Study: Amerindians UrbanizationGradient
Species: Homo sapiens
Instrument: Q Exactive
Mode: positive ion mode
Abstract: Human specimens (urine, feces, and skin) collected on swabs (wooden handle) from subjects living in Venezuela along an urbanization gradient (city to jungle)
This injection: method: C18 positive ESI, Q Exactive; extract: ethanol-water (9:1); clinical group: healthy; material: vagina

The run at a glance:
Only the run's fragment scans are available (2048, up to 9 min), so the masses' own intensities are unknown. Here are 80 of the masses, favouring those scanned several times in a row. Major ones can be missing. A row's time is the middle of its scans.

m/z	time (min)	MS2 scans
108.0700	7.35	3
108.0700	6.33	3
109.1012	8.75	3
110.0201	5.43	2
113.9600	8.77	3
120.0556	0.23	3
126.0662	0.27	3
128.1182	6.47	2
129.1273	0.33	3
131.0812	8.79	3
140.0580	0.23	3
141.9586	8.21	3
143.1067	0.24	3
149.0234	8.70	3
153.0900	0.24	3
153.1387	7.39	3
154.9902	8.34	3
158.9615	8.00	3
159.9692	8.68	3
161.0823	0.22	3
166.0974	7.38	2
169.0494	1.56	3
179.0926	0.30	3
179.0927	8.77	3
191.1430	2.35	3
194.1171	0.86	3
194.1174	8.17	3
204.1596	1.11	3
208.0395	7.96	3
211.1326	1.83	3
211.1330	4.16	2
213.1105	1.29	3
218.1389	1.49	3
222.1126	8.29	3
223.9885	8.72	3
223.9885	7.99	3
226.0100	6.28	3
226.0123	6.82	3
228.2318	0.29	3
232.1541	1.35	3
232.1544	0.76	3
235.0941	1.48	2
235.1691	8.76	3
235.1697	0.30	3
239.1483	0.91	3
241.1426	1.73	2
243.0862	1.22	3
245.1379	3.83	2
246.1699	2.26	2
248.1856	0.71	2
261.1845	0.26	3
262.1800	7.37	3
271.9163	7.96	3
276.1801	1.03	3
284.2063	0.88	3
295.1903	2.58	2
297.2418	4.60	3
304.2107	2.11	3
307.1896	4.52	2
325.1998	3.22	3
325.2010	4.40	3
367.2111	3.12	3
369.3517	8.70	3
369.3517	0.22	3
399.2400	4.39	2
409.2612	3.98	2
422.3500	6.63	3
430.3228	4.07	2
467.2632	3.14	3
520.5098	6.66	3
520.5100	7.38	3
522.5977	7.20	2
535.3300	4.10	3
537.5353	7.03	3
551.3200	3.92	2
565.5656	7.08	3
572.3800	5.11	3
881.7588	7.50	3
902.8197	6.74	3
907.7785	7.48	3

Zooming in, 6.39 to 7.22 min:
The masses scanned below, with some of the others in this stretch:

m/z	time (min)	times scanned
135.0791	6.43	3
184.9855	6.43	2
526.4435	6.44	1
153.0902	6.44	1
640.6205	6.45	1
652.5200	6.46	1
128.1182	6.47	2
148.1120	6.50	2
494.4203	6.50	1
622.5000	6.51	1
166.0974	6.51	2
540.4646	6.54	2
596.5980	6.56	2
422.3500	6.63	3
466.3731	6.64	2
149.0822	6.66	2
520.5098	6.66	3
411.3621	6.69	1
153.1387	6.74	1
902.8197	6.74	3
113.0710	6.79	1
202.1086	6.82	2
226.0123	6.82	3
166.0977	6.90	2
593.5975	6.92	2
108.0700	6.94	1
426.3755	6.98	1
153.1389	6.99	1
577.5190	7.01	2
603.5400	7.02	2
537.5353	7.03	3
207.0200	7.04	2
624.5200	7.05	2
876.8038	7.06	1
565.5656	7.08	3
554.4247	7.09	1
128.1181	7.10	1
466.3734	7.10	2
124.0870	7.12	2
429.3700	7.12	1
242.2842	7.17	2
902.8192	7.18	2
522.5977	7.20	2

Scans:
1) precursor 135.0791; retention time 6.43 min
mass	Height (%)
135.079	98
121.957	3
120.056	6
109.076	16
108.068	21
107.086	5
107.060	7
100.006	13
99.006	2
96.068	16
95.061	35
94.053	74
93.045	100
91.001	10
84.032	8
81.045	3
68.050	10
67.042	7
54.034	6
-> Losses from the precursor: HCN to 108.068. Fragments with one fitting formula: 120.056 C6H6N3+, 107.060 C6H7N2+, 95.061 C5H7N2+, 93.045 C5H5N2+, 68.050 C4H6N+. No formula scored well. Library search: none.

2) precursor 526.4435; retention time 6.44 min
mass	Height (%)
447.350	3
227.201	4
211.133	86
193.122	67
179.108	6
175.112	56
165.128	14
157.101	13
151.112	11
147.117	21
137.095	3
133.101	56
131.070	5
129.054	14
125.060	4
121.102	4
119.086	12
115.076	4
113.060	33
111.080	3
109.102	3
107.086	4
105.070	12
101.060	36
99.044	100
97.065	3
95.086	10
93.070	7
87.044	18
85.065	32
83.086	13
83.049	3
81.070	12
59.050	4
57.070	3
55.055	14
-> Fragments with one fitting formula: 147.117 C11H15+, 101.060 C5H9O2+, 87.044 C4H7O2+, 85.065 C5H9O+, 55.055 C4H7+. Formula candidates: C31H60NO5+, score 0.47. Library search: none.

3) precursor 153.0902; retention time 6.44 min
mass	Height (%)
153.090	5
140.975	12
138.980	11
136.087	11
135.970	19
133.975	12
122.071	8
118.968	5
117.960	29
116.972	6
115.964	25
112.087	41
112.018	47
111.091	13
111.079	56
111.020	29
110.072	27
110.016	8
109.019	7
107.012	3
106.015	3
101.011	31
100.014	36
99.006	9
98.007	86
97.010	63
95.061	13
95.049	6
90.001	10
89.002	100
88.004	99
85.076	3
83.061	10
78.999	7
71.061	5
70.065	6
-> Losses from the precursor: C2H2O to 111.079. Fragments with one fitting formula: 136.087 C7H10N3+, 122.071 C6H8N3+, 111.091 C6H11N2+, 95.061 C5H7N2+, 83.061 C4H7N2+. No formula scored well. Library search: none.

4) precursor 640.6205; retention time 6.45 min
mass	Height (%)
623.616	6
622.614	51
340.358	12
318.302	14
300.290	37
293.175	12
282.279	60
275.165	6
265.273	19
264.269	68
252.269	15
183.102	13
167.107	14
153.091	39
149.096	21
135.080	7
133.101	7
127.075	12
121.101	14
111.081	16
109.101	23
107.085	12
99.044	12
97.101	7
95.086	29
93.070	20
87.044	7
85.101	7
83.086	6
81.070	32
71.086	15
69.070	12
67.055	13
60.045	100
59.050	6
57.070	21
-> Tentative composition C40H82NO4+. Another ion of the same compound would help confirm this.

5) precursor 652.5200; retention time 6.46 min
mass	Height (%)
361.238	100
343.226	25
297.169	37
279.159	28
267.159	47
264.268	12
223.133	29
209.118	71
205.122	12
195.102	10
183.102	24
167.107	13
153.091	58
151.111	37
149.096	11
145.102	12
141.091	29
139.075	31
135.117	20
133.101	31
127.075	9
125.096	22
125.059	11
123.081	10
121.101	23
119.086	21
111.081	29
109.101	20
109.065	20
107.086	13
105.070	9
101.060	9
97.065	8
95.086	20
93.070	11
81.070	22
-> Fragments with one fitting formula: 135.117 C10H15+, 119.086 C9H11+, 111.081 C7H11O+, 95.086 C7H11+, 81.070 C6H9+. No formula scored well. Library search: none.

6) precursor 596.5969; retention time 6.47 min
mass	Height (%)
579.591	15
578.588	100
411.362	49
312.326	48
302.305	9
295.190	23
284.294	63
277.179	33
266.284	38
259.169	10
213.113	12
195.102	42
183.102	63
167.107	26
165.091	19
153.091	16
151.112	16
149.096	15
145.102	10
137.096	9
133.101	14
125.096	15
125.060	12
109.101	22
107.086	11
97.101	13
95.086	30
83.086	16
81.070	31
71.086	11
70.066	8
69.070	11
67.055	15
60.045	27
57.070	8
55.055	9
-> Losses from the precursor: H2O to 578.588. A weak lead: Cer 38:0;O2, C38H77NO3, [M+H]+.

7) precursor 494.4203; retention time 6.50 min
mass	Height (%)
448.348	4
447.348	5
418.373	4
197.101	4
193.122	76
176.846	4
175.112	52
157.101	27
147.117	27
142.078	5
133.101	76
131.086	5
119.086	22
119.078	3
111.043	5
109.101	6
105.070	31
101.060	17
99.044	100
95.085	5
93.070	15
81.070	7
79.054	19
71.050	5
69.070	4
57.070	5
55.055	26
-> Likely formula C30H52O4 ([M+NH4]+, ion C30H56NO4+).

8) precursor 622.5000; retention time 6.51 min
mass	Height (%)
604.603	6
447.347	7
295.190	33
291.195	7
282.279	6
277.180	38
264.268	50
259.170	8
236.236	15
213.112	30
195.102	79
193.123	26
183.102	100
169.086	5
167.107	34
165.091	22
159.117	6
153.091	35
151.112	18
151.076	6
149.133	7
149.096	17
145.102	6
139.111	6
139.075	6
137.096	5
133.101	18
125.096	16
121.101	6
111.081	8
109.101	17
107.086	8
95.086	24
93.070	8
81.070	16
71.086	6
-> Fragments with one fitting formula: 151.112 C10H15O+, 109.101 C8H13+, 107.086 C8H11+, 95.086 C7H11+, 81.070 C6H9+. No formula scored well. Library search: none.

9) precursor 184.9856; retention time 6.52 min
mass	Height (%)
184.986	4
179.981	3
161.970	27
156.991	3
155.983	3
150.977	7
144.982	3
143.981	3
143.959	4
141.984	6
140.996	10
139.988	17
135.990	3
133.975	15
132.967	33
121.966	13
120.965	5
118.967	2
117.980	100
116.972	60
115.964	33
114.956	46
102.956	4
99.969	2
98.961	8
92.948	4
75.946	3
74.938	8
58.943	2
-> Likely inorganic or metal-containing ion.

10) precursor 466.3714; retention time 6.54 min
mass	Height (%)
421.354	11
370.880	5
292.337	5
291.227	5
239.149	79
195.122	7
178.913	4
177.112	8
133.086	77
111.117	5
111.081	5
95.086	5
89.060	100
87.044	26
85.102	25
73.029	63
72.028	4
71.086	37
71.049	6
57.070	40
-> Fragments with one fitting formula: 89.060 C4H9O2+, 87.044 C4H7O2+, 73.029 C3H5O2+, 71.086 C5H11+, 57.070 C4H9+. Commonly read as 89.060 (polyethylene glycol unit), though other structures fit. Formula candidates: C24H52NO7+, score 0.25. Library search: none.

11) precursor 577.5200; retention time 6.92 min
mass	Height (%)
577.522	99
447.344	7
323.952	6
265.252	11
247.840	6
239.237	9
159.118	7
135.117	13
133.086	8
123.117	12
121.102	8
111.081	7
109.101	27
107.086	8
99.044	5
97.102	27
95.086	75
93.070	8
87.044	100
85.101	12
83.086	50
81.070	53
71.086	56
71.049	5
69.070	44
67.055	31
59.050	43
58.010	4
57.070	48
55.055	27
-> The ion is C37H69O4+. Likely class: Glycerolipids.

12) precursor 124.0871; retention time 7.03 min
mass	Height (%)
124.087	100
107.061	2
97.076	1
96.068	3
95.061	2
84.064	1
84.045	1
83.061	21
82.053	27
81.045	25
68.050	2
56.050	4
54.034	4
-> The ion is C6H10N3+.

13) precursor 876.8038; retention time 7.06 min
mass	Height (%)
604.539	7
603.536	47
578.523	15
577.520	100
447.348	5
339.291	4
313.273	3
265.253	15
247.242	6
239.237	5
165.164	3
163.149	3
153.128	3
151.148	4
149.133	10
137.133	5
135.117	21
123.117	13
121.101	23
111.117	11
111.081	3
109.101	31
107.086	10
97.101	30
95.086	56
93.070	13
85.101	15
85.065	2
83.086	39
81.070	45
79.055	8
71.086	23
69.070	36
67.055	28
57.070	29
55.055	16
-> [M+NH4]+ of TG 52:2, C55H102O6 (rule-based lipid annotation). Only the total of carbons and double bonds is known.

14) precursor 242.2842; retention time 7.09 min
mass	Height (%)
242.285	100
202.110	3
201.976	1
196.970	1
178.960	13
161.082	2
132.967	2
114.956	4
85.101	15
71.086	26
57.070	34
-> The ion is C16H36N+. Likely class: Organonitrogen compounds.

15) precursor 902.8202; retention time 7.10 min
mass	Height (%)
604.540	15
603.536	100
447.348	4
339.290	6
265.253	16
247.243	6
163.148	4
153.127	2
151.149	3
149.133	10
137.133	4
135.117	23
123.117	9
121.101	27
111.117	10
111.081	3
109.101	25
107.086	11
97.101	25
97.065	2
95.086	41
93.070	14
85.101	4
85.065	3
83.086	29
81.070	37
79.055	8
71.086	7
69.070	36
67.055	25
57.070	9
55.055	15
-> [M+NH4]+ of TG 54:3, C57H104O6 (rule-based lipid annotation).

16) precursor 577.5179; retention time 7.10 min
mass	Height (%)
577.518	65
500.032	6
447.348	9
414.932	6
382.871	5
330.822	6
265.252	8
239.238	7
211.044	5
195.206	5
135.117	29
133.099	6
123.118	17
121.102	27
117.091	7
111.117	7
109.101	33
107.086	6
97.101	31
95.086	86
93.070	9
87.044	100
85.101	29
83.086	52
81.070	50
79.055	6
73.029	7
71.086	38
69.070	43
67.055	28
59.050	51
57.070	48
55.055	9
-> Tentative composition C37H69O4+.

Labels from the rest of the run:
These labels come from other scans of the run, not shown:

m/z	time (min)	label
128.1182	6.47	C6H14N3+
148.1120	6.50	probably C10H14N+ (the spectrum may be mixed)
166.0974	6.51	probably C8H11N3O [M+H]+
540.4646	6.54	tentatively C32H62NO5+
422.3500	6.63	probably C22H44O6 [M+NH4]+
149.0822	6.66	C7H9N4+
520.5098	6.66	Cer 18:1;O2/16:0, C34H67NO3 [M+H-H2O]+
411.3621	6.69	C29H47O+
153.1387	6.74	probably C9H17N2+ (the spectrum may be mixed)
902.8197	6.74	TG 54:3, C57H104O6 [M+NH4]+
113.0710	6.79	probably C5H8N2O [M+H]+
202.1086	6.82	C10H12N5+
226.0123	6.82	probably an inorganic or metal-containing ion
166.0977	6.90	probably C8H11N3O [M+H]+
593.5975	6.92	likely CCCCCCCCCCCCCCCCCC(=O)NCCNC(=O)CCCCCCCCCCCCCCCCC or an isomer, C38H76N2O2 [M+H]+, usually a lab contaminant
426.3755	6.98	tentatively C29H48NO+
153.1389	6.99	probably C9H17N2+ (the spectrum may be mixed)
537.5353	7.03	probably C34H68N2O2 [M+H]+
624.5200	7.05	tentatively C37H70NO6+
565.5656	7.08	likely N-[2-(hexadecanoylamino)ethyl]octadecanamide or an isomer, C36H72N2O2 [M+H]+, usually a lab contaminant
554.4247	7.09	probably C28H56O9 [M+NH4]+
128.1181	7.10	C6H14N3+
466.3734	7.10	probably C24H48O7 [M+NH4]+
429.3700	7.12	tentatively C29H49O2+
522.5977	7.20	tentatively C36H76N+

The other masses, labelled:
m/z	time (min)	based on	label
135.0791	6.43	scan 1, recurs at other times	unknown (perhaps background, or a peak's tail)
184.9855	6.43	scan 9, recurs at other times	probably an inorganic or metal-containing ion (perhaps background, or a peak's tail)
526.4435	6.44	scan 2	unknown
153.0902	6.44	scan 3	unknown
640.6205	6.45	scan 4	tentatively C40H82NO4+
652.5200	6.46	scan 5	unknown
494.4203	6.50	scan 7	probably C30H52O4 [M+NH4]+
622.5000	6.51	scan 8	unknown
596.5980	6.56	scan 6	tentatively Cer 38:0;O2, C38H77NO3 [M+H]+
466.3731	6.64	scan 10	unknown
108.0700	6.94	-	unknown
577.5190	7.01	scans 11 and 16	C37H69O4+
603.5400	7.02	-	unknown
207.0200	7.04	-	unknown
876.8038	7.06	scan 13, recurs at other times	TG 52:2, C55H102O6 [M+NH4]+ (perhaps background, or a peak's tail)
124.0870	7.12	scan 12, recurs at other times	C6H10N3+ (perhaps background, or a peak's tail)
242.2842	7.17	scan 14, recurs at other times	C16H36N+ (perhaps background, or a peak's tail)
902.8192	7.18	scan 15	TG 54:3, C57H104O6 [M+NH4]+